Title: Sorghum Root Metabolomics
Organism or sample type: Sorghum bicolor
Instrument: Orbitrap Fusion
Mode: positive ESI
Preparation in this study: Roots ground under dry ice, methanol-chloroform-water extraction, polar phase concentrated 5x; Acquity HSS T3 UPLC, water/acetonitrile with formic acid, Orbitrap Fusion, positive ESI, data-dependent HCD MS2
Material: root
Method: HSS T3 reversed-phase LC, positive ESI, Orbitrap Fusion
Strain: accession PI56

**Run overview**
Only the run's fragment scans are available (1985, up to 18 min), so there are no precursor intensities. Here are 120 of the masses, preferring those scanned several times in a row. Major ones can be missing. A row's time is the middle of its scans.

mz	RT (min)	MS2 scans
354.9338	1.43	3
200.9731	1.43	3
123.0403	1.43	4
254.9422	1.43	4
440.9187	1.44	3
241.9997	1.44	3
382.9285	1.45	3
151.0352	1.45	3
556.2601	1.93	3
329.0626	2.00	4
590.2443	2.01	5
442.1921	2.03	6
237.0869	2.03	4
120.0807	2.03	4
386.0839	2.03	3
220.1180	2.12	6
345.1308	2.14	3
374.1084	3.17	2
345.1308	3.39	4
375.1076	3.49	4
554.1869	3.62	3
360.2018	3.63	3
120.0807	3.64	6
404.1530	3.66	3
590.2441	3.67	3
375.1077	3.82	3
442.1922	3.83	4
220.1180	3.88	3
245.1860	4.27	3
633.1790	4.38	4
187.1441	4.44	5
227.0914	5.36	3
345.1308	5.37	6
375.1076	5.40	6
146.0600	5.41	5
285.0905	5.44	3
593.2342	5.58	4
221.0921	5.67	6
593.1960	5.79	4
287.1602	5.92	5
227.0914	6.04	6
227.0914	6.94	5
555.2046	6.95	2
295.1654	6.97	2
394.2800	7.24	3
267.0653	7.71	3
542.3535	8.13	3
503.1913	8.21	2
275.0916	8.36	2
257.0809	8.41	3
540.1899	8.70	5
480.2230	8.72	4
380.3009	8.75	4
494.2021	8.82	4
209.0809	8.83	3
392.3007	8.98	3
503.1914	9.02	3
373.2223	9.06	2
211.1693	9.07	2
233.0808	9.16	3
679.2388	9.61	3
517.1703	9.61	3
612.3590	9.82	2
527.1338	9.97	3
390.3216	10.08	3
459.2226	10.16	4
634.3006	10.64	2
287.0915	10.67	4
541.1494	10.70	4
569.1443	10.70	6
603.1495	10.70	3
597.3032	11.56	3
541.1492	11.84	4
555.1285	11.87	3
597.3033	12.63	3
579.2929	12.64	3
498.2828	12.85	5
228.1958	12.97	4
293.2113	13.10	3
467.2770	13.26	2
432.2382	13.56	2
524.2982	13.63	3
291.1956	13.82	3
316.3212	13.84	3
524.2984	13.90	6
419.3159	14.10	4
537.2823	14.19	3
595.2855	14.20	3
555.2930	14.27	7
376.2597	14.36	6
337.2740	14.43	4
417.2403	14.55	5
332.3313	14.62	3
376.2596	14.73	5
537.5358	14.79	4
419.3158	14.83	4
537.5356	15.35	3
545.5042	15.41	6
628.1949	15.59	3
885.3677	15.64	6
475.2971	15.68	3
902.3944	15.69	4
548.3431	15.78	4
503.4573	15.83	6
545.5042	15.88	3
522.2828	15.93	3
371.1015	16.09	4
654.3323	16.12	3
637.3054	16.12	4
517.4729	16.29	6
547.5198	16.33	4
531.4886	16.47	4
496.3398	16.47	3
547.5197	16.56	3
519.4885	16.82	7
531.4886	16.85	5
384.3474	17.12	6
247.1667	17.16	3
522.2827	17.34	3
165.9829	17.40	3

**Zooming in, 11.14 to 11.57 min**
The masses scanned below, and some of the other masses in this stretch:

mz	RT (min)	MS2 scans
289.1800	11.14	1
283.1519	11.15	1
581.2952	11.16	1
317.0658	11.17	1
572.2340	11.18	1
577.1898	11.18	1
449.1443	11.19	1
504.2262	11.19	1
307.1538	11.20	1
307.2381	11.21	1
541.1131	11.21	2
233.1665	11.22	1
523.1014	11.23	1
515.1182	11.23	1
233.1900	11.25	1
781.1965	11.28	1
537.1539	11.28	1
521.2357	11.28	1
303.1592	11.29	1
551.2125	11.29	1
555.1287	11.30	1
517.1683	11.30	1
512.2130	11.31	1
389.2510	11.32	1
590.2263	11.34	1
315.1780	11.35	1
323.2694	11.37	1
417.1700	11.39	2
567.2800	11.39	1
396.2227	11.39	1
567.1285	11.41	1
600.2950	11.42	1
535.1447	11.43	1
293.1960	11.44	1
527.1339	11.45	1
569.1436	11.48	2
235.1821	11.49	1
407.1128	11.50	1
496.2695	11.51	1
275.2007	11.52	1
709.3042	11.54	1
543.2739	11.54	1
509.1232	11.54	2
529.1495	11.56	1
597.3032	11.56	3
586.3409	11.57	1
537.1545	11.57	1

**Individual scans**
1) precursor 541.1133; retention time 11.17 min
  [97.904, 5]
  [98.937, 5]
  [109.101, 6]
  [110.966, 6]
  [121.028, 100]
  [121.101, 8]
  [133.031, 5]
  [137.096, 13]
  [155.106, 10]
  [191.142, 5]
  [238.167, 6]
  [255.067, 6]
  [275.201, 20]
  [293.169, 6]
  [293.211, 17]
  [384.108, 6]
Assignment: Likely formula C30H20O10 ([M+H]+, ion C30H21O10+).
Assigned peaks: 121.028: C7H5O2+

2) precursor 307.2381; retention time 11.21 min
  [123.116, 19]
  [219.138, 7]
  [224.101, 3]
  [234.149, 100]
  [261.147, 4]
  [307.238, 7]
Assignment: Ion formula C18H31N2O2+; adduct and structure open.
Possible structures for C18H30N2O2 [M+H]+ (probability): CC1CCC2C(=O)N(C3CC(C)(C)NC(C)(C)C3)C(=O)C2C1: 0.23; CC1CCCc2c1c(O)n(C1CC(C)(C)NC(C)(C)C1)c2O: 0.06; something else: 0.71
Assigned peaks: 123.116: C9H15+; 219.138: C14H19O2+ loss of C4H12N2; 234.149: C14H20NO2+ loss of C4H11N; 307.238: C18H31N2O2+ (precursor)

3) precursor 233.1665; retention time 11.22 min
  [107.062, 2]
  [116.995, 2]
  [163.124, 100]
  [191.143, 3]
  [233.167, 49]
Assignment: Tentative composition C12H26O2P+. A better scan would help confirm this.

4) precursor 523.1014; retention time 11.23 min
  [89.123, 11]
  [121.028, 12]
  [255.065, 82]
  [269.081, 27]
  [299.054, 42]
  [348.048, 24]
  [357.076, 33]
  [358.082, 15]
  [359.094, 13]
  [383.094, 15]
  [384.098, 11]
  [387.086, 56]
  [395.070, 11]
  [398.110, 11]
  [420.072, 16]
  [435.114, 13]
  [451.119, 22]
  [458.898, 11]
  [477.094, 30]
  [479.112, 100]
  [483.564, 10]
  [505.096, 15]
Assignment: Tentative composition C30H19O9+.
Assigned peaks: 121.028: C7H5O2+; 255.065: C15H11O4+; 299.054: C16H11O6+; 357.076: C22H13O5+; 384.098: C24H16O5+•; 387.086: C23H15O6+; 477.094: C29H17O7+ loss of CH2O2; 479.112: C29H19O7+ loss of CO2

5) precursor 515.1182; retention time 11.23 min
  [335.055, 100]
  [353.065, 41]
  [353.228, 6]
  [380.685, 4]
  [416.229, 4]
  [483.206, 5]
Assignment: Tentative composition C25H23O12+.
Assigned peaks: 335.055: C19H11O6+; 353.065: C19H13O7+

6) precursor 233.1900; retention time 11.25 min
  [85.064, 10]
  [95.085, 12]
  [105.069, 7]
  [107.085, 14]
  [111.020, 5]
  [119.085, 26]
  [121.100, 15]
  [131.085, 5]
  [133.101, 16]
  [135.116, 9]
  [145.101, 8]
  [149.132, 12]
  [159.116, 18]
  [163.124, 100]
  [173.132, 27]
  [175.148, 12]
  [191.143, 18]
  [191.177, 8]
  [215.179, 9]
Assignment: Ion formula C16H25O+; adduct and structure open.
Possible structures for C16H26O2 [M+H-H2O]+ (probability): CC=C1CC2(O)OC3(CC2C(C)C)C(C)CCC13: 0.13; C=C1CC2(O)OC3(CC2(C)C(C)C)C(C)CCC13: 0.03; something else: 0.84
Assigned peaks: 85.064: C5H9O+; 95.085: C7H11+; 105.069: C8H9+; 107.085: C8H11+; 119.085: C9H11+; 121.100: C9H13+; 131.085: C10H11+; 133.101: C10H13+; 135.116: C10H15+ loss of C6H10O; 145.101: C11H13+ loss of C5H12O; 149.132: C11H17+ loss of C5H8O; 159.116: C12H15+ loss of C4H10O; 173.132: C13H17+ loss of C3H8O; 175.148: C13H19+ loss of C3H6O; 191.143: C13H19O+ loss of C3H6; 215.179: C16H23+ loss of H2O

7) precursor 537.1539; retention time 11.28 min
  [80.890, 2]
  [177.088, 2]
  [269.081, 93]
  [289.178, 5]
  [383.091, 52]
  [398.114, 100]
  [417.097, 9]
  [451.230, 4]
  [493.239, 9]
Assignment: The ion at 269.081 would be the monomer if this is a proton-bound dimer. Ranked ion formulas (unconfirmed): C32H25O8+, score 0.59. Top candidate: [M+H]+ of C32H24O8. Assuming C32H25O8+: assigned ions: 417.097 C24H17O7+, 383.091 C24H15O5+, 269.081 C16H13O4+.

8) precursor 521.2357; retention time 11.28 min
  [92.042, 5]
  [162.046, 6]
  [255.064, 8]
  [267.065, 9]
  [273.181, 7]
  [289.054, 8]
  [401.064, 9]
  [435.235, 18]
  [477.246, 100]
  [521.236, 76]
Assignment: Likely formula C25H38O10 ([M+Na]+, ion C25H38NaO10+).

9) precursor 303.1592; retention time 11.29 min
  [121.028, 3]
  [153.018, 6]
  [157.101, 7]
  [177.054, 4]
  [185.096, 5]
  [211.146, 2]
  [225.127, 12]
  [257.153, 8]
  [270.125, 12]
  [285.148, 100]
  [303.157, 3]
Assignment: Ion formula C18H23O4+; adduct and structure open.
Assigned peaks: 153.018: C7H5O4+; 157.101: C12H13+; 185.096: C13H13O+; 225.127: C16H17O+ loss of C2H6O3; 257.153: C17H21O2+ loss of CH2O2; 270.125: C17H18O3+•; 285.148: C18H21O3+ loss of H2O; 303.157: C18H23O4+ (precursor)

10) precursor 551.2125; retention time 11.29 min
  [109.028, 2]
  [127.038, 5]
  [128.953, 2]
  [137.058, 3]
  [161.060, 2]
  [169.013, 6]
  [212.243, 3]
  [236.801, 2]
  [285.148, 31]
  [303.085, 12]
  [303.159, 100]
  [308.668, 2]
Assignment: Ion formula C27H35O12+; adduct and structure open.
Assigned peaks: 127.038: C6H7O3+; 169.013: C7H5O5+; 285.148: C18H21O3+; 303.085: C16H15O6+; 303.159: C18H23O4+

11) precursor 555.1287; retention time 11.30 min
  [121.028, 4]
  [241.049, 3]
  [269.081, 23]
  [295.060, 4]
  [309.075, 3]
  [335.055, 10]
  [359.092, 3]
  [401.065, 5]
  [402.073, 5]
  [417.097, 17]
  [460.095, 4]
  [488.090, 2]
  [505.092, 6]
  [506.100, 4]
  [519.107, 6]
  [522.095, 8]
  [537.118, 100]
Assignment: Likely formula C31H22O10 ([M+H]+, ion C31H23O10+).
Assigned peaks: 269.081: C16H13O4+; 335.055: C19H11O6+; 401.065: C23H13O7+; 417.097: C24H17O7+; 519.107: C31H19O8+ loss of 2 H2O; 537.118: C31H21O9+ loss of H2O

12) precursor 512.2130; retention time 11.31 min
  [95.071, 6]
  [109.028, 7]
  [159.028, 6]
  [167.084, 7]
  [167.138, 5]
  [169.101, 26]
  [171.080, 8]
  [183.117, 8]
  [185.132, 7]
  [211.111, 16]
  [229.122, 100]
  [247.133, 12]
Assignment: Likely formula C24H30O11 ([M+NH4]+, ion C24H34NO11+).
Assigned peaks: 109.028: C6H5O2+; 159.028: C6H7O5+; 167.084: C13H11+; 169.101: C13H13+; 171.080: C12H11O+; 183.117: C14H15+; 185.132: C14H17+; 211.111: C15H15O+; 229.122: C15H17O2+; 247.133: C15H19O3+

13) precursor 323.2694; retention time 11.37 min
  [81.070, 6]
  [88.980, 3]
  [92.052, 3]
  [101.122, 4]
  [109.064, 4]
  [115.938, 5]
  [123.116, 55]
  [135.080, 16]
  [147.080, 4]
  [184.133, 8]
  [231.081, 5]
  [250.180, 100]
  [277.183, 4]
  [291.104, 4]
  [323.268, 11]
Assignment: Likely formula C19H34N2O2 ([M+H]+, ion C19H35N2O2+).
Possible structures for C19H34N2O2 [M+H]+ (probability): CCC(C)Cc1c(C)c(O)n(C2CC(C)(C)NC(C)(C)C2)c1O: 0.26; CCCCCCC1CC(=O)N(C2CC(C)(C)NC(C)(C)C2)C1=O (in silico): 0.13; CCC(C)C1C(=O)N(C2CC(C)(C)NC(C)(C)C2)C(=O)C1(C)C: 0.04; something else: 0.57
Assigned peaks: 81.070: C6H9+; 109.064: C7H9O+; 123.116: C9H15+; 135.080: C9H11O+; 147.080: C10H11O+; 184.133: C10H18NO2+; 250.180: C15H24NO2+ loss of C4H11N; 323.268: C19H35N2O2+ (precursor)

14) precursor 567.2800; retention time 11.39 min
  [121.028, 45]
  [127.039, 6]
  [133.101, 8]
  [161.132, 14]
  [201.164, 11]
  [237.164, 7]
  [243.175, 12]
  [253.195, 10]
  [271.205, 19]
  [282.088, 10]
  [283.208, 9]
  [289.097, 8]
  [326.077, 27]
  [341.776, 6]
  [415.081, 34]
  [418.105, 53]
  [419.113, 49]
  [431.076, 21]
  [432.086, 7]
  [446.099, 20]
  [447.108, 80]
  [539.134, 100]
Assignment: Ion formula C29H43O11+; adduct and structure open. A better scan would help confirm this. Much of the strong signal is not assigned to this ion.

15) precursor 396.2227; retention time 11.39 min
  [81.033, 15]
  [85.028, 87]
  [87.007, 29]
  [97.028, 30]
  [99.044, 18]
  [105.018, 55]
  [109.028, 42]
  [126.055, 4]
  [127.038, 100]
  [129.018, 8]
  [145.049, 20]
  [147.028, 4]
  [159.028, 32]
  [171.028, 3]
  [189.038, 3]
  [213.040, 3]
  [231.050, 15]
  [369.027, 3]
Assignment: Likely formula C17H30O9 ([M+NH4]+, ion C17H34NO9+). Likely class: Fatty Acyls.
Possible structures for C17H30O9 [M+NH4]+ (probability): CCCCCCCCOC1OC(COC(=O)CC(=O)O)C(O)C(O)C1O (in silico): 0.17; something else: 0.83
Assigned peaks: 81.033: C5H5O+; 85.028: C4H5O2+; 87.007: C3H3O3+; 97.028: C5H5O2+; 99.044: C5H7O2+; 105.018: C3H5O4+; 109.028: C6H5O2+; 127.038: C6H7O3+; 129.018: C5H5O4+; 145.049: C6H9O4+; 147.028: C5H7O5+; 159.028: C6H7O5+

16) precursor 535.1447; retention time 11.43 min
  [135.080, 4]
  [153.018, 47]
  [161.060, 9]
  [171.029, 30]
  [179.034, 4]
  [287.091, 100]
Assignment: Ion formula C25H27O13+; adduct and structure open. Likely class: Flavonoids.
Assigned peaks: 135.080: C9H11O+; 153.018: C7H5O4+; 161.060: C10H9O2+; 171.029: C7H7O5+; 287.091: C16H15O5+

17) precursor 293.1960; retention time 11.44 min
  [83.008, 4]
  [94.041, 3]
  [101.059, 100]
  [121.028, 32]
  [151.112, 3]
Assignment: Likely formula C14H28O6 ([M+H]+, ion C14H29O6+).
Assigned peaks: 101.059: C5H9O2+; 121.028: C7H5O2+

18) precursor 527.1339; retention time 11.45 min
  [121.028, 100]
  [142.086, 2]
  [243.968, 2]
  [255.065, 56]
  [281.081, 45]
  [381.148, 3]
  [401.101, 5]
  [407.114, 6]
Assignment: Tentative composition C30H23O9+.
Assigned peaks: 121.028: C7H5O2+; 255.065: C15H11O4+; 281.081: C17H13O4+; 401.101: C24H17O6+

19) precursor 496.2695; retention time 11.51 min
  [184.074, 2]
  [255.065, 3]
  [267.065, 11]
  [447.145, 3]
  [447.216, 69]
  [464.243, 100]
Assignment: Precursor ion composition C29H38NO6+; no structure assigned.
Assigned peaks: 267.065: C16H11O4+; 447.216: C28H31O5+; 464.243: C28H34NO5+ loss of CH4O

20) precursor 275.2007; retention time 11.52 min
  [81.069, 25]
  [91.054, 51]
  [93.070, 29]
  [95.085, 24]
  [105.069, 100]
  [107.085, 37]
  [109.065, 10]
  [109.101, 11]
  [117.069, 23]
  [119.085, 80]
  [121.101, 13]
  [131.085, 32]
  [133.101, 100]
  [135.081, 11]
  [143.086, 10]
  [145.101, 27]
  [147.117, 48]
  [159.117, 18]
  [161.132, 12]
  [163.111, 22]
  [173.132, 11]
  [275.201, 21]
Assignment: Ion formula C18H27O2+; adduct and structure open. Likely class: Fatty Acyls.
Assigned peaks: 81.069: C6H9+; 91.054: C7H7+; 93.070: C7H9+; 95.085: C7H11+; 105.069: C8H9+; 107.085: C8H11+; 109.065: C7H9O+; 109.101: C8H13+; 117.069: C9H9+; 119.085: C9H11+; 121.101: C9H13+; 131.085: C10H11+; 133.101: C10H13+; 135.081: C9H11O+; 143.086: C11H11+; 145.101: C11H13+; 147.117: C11H15+; 159.117: C12H15+; 161.132: C12H17+; 163.111: C11H15O+; 173.132: C13H17+; 275.201: C18H27O2+ (precursor)

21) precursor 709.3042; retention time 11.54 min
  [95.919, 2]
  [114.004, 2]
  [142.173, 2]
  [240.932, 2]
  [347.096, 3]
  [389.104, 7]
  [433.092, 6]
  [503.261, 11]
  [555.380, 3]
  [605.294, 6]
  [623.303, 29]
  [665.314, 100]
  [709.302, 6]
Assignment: Mass differences fit CO2 to 665.314, C3H2O3 to 623.303.

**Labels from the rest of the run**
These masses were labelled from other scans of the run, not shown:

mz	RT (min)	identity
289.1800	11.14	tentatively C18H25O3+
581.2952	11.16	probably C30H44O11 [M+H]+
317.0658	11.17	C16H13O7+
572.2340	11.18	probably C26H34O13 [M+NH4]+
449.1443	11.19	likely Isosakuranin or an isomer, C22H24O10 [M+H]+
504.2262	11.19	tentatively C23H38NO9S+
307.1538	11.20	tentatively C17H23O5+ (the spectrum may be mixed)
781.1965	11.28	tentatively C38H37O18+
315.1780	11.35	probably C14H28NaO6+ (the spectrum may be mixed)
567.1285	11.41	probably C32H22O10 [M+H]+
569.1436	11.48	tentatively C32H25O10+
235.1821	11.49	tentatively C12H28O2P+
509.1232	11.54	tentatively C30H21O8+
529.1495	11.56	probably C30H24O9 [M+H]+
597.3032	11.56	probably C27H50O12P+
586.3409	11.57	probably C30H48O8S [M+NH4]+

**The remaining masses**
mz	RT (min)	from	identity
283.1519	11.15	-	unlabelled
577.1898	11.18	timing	probably [M+Na]+ of the molecule that gives 572.2340 (C26H34O13)
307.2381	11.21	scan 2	C18H31N2O2+
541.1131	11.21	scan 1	probably C30H20O10 [M+H]+
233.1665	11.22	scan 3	tentatively C12H26O2P+
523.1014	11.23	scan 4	tentatively C30H19O9+
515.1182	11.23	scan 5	tentatively C25H23O12+
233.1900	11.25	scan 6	C16H25O+
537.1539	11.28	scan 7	unlabelled
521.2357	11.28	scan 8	probably C25H38O10 [M+Na]+
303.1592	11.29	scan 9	C18H23O4+
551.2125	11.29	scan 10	C27H35O12+
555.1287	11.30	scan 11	probably C31H22O10 [M+H]+
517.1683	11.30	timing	probably [M+Na]+ of the molecule that gives 512.2130 (C24H30O11)
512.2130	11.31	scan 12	probably C24H30O11 [M+NH4]+
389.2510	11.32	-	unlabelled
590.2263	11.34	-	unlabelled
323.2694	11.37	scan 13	probably C19H34N2O2 [M+H]+
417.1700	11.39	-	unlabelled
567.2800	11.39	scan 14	probably C29H43O11+ (the spectrum may be mixed)
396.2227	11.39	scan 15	probably C17H30O9 [M+NH4]+
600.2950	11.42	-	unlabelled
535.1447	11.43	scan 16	C25H27O13+
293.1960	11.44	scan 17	probably C14H28O6 [M+H]+
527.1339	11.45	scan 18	tentatively C30H23O9+
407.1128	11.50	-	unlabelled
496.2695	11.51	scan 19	C29H38NO6+
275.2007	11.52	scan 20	C18H27O2+
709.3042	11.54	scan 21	unlabelled
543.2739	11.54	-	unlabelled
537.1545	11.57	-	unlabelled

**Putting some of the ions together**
- At 11.18 min, 2 masses probably come from one molecule, C26H34O13: 572.2340 [M+NH4]+ and 577.1898 [M+Na]+.
- At 11.31 min, 2 masses probably come from one molecule, C24H30O11: 512.2130 [M+NH4]+ and 517.1683 [M+Na]+.